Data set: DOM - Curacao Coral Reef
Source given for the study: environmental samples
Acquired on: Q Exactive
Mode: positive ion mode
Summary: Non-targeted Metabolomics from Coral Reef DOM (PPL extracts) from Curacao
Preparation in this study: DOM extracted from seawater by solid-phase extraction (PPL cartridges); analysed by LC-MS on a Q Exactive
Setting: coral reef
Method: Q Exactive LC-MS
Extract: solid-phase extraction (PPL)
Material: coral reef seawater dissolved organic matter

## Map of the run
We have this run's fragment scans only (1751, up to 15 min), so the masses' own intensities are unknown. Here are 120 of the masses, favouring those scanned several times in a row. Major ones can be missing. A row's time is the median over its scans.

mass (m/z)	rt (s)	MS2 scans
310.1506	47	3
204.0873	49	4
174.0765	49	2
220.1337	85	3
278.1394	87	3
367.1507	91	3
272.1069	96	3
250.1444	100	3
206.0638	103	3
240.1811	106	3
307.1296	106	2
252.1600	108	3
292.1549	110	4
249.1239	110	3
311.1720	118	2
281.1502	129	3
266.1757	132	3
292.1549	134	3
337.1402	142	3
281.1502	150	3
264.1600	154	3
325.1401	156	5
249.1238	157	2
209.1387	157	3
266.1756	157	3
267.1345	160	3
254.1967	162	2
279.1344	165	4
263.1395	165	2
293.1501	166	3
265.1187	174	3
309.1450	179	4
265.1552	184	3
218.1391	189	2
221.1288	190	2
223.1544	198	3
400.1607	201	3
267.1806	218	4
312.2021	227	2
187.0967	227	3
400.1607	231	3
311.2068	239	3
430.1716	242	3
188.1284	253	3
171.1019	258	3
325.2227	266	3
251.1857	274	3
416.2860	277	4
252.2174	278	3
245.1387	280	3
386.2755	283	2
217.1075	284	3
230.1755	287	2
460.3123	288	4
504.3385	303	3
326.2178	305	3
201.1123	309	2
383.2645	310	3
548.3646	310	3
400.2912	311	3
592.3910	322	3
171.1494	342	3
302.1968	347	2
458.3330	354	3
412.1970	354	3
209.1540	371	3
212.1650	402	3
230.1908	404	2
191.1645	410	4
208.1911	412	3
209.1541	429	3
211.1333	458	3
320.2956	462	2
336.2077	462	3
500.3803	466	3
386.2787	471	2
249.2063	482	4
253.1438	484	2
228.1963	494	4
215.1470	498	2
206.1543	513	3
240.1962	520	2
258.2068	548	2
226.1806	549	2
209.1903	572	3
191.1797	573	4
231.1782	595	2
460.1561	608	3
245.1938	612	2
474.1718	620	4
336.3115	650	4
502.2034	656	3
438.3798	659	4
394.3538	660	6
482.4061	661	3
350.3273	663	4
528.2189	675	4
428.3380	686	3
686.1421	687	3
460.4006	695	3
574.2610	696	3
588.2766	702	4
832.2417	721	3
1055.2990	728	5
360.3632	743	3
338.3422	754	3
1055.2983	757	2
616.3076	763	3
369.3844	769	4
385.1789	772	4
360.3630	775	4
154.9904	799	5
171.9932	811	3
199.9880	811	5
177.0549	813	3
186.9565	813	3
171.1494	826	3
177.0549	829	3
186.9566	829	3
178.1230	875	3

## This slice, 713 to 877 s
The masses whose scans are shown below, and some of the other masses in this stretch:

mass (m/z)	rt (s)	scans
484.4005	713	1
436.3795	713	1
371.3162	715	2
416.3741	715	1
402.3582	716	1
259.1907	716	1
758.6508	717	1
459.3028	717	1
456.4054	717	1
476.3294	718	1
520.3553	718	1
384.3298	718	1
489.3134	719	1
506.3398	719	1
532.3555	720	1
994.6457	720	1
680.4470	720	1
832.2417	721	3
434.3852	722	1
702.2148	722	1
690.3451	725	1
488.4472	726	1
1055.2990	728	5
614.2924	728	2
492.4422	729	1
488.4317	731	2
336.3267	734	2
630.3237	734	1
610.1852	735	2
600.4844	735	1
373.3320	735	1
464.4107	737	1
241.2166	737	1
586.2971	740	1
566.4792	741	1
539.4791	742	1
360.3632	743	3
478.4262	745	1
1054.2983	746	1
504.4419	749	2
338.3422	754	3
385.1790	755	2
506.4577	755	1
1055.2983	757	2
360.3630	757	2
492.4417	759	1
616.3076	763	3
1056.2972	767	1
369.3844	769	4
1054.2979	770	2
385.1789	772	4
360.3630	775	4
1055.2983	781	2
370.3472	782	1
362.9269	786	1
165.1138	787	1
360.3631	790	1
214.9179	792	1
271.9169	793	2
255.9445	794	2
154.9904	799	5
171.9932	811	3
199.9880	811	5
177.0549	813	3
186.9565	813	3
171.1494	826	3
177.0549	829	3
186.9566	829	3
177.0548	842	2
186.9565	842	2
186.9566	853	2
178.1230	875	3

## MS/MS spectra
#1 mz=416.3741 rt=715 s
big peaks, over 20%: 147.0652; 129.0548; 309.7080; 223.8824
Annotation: Ion C24H50NO4+, likely [M+NH4]+ of C24H46O4; structure open. Confidence 0.76.
Peak assignments: 129.0548 C6H9O3+; 147.0652 C6H11O4+
Candidates for C24H46O4 [M+NH4]+, with the chance of each: 1-O-decyl 6-O-(6-methylheptyl) hexanedioate, CCCCCCCCCCOC(=O)CCCCC(=O)OCCCCCC(C)C (0.07); 6-octadecoxy-6-oxohexanoic acid, CCCCCCCCCCCCCCCCCCOC(=O)CCCCC(=O)O (0.04); something else (0.89)

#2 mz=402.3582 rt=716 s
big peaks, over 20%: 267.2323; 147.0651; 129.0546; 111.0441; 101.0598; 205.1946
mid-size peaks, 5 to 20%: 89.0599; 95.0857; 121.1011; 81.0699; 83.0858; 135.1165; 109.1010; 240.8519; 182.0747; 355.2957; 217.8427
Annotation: The ion is C23H48NO4+. Confidence 0.98.
Peak assignments: 81.0699 C6H9+; 83.0858 C6H11+; 95.0857 C7H11+; 101.0598 C5H9O2+; 109.1010 C8H13+; 111.0441 C6H7O2+; 121.1011 C9H13+; 129.0546 C6H9O3+; 135.1165 C10H15+; 147.0651 C6H11O4+; 205.1946 C15H25+

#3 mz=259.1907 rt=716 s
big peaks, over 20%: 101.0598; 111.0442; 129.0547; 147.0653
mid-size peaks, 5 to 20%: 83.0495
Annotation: [M+H]+ of C14H26O4; probably Mono(2-ethylhexyl) adipate, CCCCC(CC)COC(=O)CCCCC(=O)O or a near isomer. Confidence 0.82.
Peak assignments: 83.0495 C5H7O+ (loss of C9H20O3); 101.0598 C5H9O2+ (loss of C9H18O2); 111.0442 C6H7O2+; 129.0547 C6H9O3+ (loss of C8H18O); 147.0653 C6H11O4+ (loss of C8H16)
Candidates for C14H26O4 [M+H]+, with the chance of each: Mono(2-ethylhexyl) adipate, CCCCC(CC)COC(=O)CCCCC(=O)O (0.25); Diisobutyl adipate, CC(C)COC(=O)CCCCC(=O)OCC(C)C (0.04); something else (0.71)

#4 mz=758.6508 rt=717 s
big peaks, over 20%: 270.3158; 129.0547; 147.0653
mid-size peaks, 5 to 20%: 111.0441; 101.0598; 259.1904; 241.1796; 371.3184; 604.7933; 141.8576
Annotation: Likely Di(2-ethylhexyl) adipate, CCCCC(CC)COC(=O)CCCCC(=O)OCC(CC)CCCC (C22H42O4, [2M+NH4]+). Another ion of the same compound would help confirm this. Confidence 0.79.
Peak assignments: 101.0598 C5H9O2+; 111.0441 C6H7O2+; 129.0547 C6H9O3+; 147.0653 C6H11O4+; 241.1796 C14H25O3+; 259.1904 C14H27O4+; 270.3158 C18H40N+

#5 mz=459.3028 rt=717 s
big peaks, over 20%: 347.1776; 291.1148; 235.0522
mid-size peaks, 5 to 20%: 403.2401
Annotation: The ion is C28H44O3P+. Confidence 0.98. Class: Benzene and substituted derivatives.
Peak assignments: 235.0522 C12H12O3P+; 291.1148 C16H20O3P+ (loss of C12H24); 347.1776 C20H28O3P+ (loss of C8H16); 403.2401 C24H36O3P+ (loss of C4H8)

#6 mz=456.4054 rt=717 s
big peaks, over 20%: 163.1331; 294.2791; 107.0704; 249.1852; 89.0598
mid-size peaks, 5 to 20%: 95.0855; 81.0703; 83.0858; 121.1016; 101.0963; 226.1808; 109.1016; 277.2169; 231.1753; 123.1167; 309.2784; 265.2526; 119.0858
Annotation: Best ion formula, uncertain: C27H54NO4+. Confidence 0.81.
Peak assignments: 81.0703 C6H9+; 83.0858 C6H11+; 95.0855 C7H11+; 101.0963 C6H13O+; 107.0704 C4H11O3+; 109.1016 C8H13+; 119.0858 C9H11+; 121.1016 C9H13+; 123.1167 C9H15+; 163.1331 C8H19O3+; 226.1808 C13H24NO2+; 231.1753 C16H23O+; 249.1852 C16H25O2+; 265.2526 C18H33O+ (loss of C9H21NO3); 294.2791 C19H36NO+ (loss of C8H18O3); 309.2784 C20H37O2+ (loss of C7H17NO2)

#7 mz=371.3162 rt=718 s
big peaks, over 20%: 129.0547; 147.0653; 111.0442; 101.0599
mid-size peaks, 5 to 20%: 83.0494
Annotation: Appears at about the same time as scan 4, and together they fit one molecule, C22H42O4, as [2M+NH4]+ there and [M+H]+ here. Neutral formula C22H42O4 ([M+H]+); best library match Di(2-ethylhexyl) adipate, SMILES CCCCC(CC)COC(=O)CCCCC(=O)OCC(CC)CCCC.
Peak assignments: 83.0494 C5H7O+; 101.0599 C5H9O2+; 111.0442 C6H7O2+; 129.0547 C6H9O3+; 147.0653 C6H11O4+

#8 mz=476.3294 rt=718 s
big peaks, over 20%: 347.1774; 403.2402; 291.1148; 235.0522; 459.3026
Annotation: [M+NH4]+ of C28H43O3P; best candidate, uncertain: bis(2,4-ditert-butylphenyl) hydrogen phosphite, CC(C)(C)c1ccc(OP(O)Oc2ccc(C(C)(C)C)cc2C(C)(C)C)c(C(C)(C)C)c1. Confidence 0.57.
Peak assignments: 235.0522 C12H12O3P+; 291.1148 C16H20O3P+ (loss of C12H27N); 347.1774 C20H28O3P+ (loss of C8H19N); 403.2402 C24H36O3P+ (loss of C4H11N); 459.3026 C28H44O3P+ (loss of NH3)
Candidates for C28H43O3P [M+NH4]+, with the chance of each: bis(2,4-ditert-butylphenyl) hydrogen phosphite, CC(C)(C)c1ccc(OP(O)Oc2ccc(C(C)(C)C)cc2C(C)(C)C)c(C(C)(C)C)c1 (0.57); something else (0.43)

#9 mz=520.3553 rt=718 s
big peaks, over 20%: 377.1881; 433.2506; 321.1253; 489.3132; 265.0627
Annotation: Mass differences fit CH5N to 489.3132. Tentative formulas, best first: C30H51NO4P+, score 0.22. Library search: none.

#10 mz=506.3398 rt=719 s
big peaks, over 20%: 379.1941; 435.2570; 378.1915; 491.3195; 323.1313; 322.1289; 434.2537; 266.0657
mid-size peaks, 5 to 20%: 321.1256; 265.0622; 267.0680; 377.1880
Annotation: Best ion formula, uncertain: C29H49NO4P+. A better scan would help confirm this.

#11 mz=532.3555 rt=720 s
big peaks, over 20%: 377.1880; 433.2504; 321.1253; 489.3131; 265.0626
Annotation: Tentative formulas, best first: C31H51NO4P+, score 0.35. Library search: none.

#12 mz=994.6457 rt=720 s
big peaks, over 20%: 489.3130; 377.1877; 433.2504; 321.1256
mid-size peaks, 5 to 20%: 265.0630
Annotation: Ion C58H94NO8P2+, likely [2M+NH4]+ of C29H45O4P; structure open. Another ion of the same compound would help confirm this. Confidence 0.89.
Peak assignments: 265.0630 C13H14O4P+; 321.1256 C17H22O4P+; 377.1877 C21H30O4P+; 433.2504 C25H38O4P+; 489.3130 C29H46O4P+

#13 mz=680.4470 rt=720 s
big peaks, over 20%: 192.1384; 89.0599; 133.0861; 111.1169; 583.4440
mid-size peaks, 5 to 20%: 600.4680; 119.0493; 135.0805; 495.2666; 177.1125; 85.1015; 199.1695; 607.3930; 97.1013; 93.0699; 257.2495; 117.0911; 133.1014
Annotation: Low-mass fragments fit 135.0805 C9H11O+, 133.1014 C10H13+, 133.0861 C6H13O3+, 117.0911 C6H13O2+, 111.1169 C8H15+, 97.1013 C7H13+, 93.0699 C7H9+, 89.0599 C4H9O2+, 85.1015 C6H13+. Often a marker: 133.0861 (polyethylene glycol unit), 89.0599 (polyethylene glycol unit); isomers are possible. No formula scored well. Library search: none.

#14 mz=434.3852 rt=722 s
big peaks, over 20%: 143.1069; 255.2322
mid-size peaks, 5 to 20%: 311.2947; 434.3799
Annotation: Best ion formula, uncertain: C24H52NO5+. Another ion of the same compound would help confirm this. Confidence 0.60.
Peak assignments: 143.1069 C8H15O2+; 434.3799 precursor

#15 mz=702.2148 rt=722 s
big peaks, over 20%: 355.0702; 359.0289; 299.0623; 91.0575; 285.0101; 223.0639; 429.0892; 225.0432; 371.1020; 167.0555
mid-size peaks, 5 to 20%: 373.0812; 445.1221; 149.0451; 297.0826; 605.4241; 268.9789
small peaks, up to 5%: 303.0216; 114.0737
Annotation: Reads as siloxane background ion. Confidence 0.95.

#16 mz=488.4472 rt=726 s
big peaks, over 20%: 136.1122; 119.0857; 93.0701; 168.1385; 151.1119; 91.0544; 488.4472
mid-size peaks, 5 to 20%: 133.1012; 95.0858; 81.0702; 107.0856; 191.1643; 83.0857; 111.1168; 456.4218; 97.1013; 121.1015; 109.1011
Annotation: Best ion formula, uncertain: C32H58NO2+. Confidence 0.69.
Peak assignments: 81.0702 C6H9+; 83.0857 C6H11+; 91.0544 C7H7+; 93.0701 C7H9+; 95.0858 C7H11+; 97.1013 C7H13+; 107.0856 C8H11+; 109.1011 C8H13+; 111.1168 C8H15+; 119.0857 C9H11+; 121.1015 C9H13+; 133.1012 C10H13+; 136.1122 C9H14N+; 151.1119 C10H15O+; 168.1385 C10H18NO+; 488.4472 precursor

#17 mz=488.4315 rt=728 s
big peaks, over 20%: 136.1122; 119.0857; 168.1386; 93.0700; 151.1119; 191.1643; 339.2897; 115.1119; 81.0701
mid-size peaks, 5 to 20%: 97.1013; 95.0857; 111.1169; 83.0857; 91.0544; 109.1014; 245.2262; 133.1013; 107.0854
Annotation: The ion is C28H58NO5+. Confidence 0.94. Class: Fatty Acyls. A better scan would help confirm this.
Peak assignments: 81.0701 C6H9+; 83.0857 C6H11+; 91.0544 C7H7+; 93.0700 C7H9+; 95.0857 C7H11+; 97.1013 C7H13+; 107.0854 C8H11+; 109.1014 C8H13+; 111.1169 C8H15+; 115.1119 C7H15O+; 119.0857 C9H11+; 133.1013 C10H13+; 151.1119 C10H15O+; 168.1386 C10H18NO+; 191.1643 C10H23O3+; 245.2262 C18H29+

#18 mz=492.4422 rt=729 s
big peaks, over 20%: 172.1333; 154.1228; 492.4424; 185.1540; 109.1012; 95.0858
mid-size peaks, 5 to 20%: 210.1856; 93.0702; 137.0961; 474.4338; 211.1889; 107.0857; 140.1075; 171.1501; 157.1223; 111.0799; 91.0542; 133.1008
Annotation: Best ion formula, uncertain: C31H58NO3+. Confidence 0.87.
Peak assignments: 91.0542 C7H7+; 93.0702 C7H9+; 95.0858 C7H11+; 107.0857 C8H11+; 109.1012 C8H13+; 111.0799 C7H11O+; 133.1008 C10H13+; 137.0961 C9H13O+; 140.1075 C8H14NO+; 154.1228 C9H16NO+; 157.1223 C9H17O2+; 172.1333 C9H18NO2+; 185.1540 C11H21O2+; 210.1856 C13H24NO+; 492.4424 precursor

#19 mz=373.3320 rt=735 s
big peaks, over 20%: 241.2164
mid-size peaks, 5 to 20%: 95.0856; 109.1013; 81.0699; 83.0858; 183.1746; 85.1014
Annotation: Ion C22H45O4+, likely [M+H]+ of C22H44O4; structure open. Confidence 0.88.
Peak assignments: 81.0699 C6H9+; 83.0858 C6H11+; 85.1014 C6H13+; 95.0856 C7H11+; 109.1013 C8H13+; 183.1746 C12H23O+ (loss of C10H22O3); 241.2164 C15H29O2+ (loss of C7H16O2)

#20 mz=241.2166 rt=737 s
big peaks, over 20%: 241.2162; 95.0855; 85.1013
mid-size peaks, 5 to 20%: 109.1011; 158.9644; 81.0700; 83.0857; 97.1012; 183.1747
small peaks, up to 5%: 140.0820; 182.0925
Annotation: The ion is C15H29O2+. Confidence 1.00.
Peak assignments: 81.0700 C6H9+ (loss of C9H20O2); 83.0857 C6H11+ (loss of C9H18O2); 85.1013 C6H13+ (loss of C9H16O2); 95.0855 C7H11+ (loss of C8H18O2); 97.1012 C7H13+ (loss of C8H16O2); 109.1011 C8H13+ (loss of C7H16O2); 183.1747 C12H23O+ (loss of C3H6O); 241.2162 precursor

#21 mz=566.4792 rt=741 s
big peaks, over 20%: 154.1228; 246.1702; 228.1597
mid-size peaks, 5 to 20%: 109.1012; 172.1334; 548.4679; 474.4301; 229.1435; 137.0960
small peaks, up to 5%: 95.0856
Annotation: Ion C34H64NO5+, likely [M+H]+ of C34H63NO5; structure open. Confidence 0.96.
Peak assignments: 95.0856 C7H11+; 109.1012 C8H13+; 137.0960 C9H13O+; 154.1228 C9H16NO+; 172.1334 C9H18NO2+; 228.1597 C12H22NO3+; 229.1435 C12H21O4+; 246.1702 C12H24NO4+; 474.4301 C31H56NO2+ (loss of C3H8O3); 548.4679 C34H62NO4+ (loss of H2O)

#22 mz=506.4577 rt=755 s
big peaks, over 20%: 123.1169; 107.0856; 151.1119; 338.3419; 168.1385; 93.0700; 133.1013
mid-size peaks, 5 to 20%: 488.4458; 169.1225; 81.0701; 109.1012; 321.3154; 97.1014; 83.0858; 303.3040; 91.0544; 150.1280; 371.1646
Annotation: The ion is C32H60NO3+. Confidence 0.96.
Peak assignments: 81.0701 C6H9+; 83.0858 C6H11+; 91.0544 C7H7+; 93.0700 C7H9+; 97.1014 C7H13+; 107.0856 C8H11+; 109.1012 C8H13+; 123.1169 C9H15+; 133.1013 C10H13+; 150.1280 C10H16N+; 151.1119 C10H15O+; 168.1385 C10H18NO+; 169.1225 C10H17O2+; 303.3040 C22H39+; 321.3154 C22H41O+ (loss of C10H19NO2); 338.3419 C22H44NO+ (loss of C10H16O2); 488.4458 C32H58NO2+ (loss of H2O)

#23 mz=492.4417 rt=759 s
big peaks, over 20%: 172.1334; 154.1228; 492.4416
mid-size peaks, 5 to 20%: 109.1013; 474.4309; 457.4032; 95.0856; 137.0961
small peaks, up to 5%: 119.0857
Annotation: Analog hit: FA 22:1 amide of gamma-aminobutyric acid | [M+H]+ | delta +68.0626 | +C5H8. Formula C31H57NO3, [M+H]+. The link is tentative.
Peak assignments: 95.0856 C7H11+; 109.1013 C8H13+; 154.1228 C9H16NO+; 172.1334 C9H18NO2+; 492.4416 precursor

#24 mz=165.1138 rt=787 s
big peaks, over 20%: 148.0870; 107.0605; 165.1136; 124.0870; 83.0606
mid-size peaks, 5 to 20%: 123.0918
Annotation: The ion is C8H13N4+. Confidence 1.00.
Peak assignments: 83.0606 C4H7N2+ (loss of C4H6N2); 107.0605 C6H7N2+ (loss of C2H6N2); 123.0918 C7H11N2+ (loss of CH2N2); 124.0870 C6H10N3+ (loss of C2H3N); 148.0870 C8H10N3+ (loss of NH3); 165.1136 precursor

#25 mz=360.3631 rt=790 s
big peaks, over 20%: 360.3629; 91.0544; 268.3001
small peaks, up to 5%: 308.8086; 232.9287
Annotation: [M]+ of C25H46N: Cetalkonium, CCCCCCCCCCCCCCCC[N+](C)(C)Cc1ccccc1, or an isomer much like it. Confidence 0.93.
Peak assignments: 91.0544 C7H7+; 268.3001 C18H38N+ (loss of C7H8); 360.3629 precursor

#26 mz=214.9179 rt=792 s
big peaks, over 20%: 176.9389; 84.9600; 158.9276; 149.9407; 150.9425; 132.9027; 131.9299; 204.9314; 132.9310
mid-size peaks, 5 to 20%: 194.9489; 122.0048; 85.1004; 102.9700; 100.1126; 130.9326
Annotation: Reads as inorganic or metal-containing ion. Confidence 0.80.

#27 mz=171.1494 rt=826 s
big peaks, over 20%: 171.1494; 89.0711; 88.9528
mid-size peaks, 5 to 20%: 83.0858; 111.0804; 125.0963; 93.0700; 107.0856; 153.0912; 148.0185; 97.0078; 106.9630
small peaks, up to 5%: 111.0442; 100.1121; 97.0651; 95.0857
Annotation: Ion C9H19N2O+, likely [M+H]+ of C9H18N2O; structure open. Confidence 0.95.
Peak assignments: 83.0858 C6H11+ (loss of C3H8N2O); 89.0711 C3H9N2O+ (loss of C6H10); 93.0700 C7H9+; 95.0857 C7H11+ (loss of C2H8N2O); 97.0651 C6H9O+ (loss of C3H10N2); 100.1121 C6H14N+ (loss of C3H5NO); 107.0856 C8H11+; 111.0804 C7H11O+ (loss of C2H8N2); 125.0963 C8H13O+ (loss of CH6N2); 171.1494 precursor

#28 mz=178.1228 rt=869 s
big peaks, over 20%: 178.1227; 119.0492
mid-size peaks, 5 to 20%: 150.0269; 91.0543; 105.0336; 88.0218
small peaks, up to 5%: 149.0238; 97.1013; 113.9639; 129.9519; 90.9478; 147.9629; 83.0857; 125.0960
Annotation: The ion is C11H16NO+. Confidence 1.00.
Peak assignments: 83.0857 C6H11+ (loss of C5H5NO); 91.0543 C7H7+ (loss of C4H9NO); 97.1013 C7H13+ (loss of C4H3NO); 105.0336 C7H5O+ (loss of C4H11N); 119.0492 C8H7O+ (loss of C3H9N); 125.0960 C8H13O+ (loss of C3H3N); 178.1227 precursor
Candidates for C11H16NO [M]+, with the chance of each: trimethyl(phenacyl)azanium, C[N+](C)(C)CC(=O)c1ccccc1 (0.51); something else (0.49)

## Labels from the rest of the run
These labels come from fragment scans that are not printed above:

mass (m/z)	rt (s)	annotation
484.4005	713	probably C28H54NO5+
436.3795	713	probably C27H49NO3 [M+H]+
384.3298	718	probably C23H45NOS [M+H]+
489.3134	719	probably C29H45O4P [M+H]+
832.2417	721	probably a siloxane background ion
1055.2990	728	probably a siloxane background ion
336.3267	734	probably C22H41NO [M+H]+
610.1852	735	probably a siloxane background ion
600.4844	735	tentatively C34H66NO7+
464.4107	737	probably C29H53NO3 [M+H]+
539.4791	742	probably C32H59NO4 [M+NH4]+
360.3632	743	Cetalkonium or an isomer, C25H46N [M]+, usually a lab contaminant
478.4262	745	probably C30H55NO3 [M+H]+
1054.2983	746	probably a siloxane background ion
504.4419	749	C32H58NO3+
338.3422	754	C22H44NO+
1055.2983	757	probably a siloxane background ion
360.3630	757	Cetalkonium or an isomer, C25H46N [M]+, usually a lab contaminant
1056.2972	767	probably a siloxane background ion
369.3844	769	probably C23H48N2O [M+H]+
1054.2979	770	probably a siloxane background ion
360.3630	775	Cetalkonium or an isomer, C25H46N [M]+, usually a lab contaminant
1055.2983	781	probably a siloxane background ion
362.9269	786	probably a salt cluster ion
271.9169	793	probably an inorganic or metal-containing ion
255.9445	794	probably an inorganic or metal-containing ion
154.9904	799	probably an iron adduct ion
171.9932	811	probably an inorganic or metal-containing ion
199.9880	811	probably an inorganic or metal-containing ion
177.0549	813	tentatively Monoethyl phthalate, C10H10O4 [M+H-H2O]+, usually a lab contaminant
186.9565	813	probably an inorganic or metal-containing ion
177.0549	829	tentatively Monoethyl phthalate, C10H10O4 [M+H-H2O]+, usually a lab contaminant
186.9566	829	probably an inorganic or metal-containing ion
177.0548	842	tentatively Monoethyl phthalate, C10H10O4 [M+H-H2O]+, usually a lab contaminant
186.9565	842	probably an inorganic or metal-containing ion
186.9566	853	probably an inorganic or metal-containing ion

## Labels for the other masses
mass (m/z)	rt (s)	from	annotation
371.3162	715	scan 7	putatively Di(2-ethylhexyl) adipate, C22H42O4 [M+H]+, usually a lab contaminant
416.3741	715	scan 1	probably C24H46O4 [M+NH4]+
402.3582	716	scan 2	C23H48NO4+
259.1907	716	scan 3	likely Mono(2-ethylhexyl) adipate or an isomer, C14H26O4 [M+H]+, usually a lab contaminant
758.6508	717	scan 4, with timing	probably [2M+NH4]+ of the molecule that gives 371.3162 (putatively Di(2-ethylhexyl) adipate), usually a lab contaminant
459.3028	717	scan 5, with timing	probably [M+H]+ of the molecule that gives 476.3294 (C28H43O3P), usually a lab contaminant
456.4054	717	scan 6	tentatively C27H54NO4+
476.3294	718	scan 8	tentatively bis(2,4-ditert-butylphenyl) hydrogen phosphite, C28H43O3P [M+NH4]+, usually a lab contaminant
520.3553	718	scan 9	unknown
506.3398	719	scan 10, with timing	probably [M+NH4]+ of the molecule that gives 489.3134 (C29H45O4P)
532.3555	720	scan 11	unknown
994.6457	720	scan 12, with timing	probably [2M+NH4]+ of the molecule that gives 489.3134 (C29H45O4P)
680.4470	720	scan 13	unknown
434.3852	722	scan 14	tentatively C24H52NO5+
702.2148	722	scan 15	probably a siloxane background ion
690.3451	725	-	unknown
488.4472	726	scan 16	tentatively C32H58NO2+
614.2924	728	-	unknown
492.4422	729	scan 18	tentatively C31H58NO3+
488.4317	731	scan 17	probably C28H58NO5+
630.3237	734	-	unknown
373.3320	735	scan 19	probably C22H44O4 [M+H]+
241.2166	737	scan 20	C15H29O2+
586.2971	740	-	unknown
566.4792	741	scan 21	probably C34H63NO5 [M+H]+
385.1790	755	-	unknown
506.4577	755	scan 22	C32H60NO3+
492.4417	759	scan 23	probably C31H57NO3 [M+H]+
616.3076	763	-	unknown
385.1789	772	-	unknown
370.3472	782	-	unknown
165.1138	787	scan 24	C8H13N4+
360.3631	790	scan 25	Cetalkonium or an isomer, C25H46N [M]+, usually a lab contaminant
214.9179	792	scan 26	probably an inorganic or metal-containing ion
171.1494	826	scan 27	probably C9H18N2O [M+H]+
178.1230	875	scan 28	C11H16NO+

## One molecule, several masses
- At 715 s, 2 masses probably come from one molecule, putatively Di(2-ethylhexyl) adipate (C22H42O4), usually a lab contaminant: 371.3162 [M+H]+ and 758.6508 [2M+NH4]+.
- At 718 s, 2 masses probably come from one molecule, tentatively bis(2,4-ditert-butylphenyl) hydrogen phosphite (C28H43O3P), usually a lab contaminant: 476.3294 [M+NH4]+ and 459.3028 [M+H]+.
- At 719 s, 3 masses probably come from one molecule, C29H45O4P: 489.3134 [M+H]+, 506.3398 [M+NH4]+ and 994.6457 [2M+NH4]+.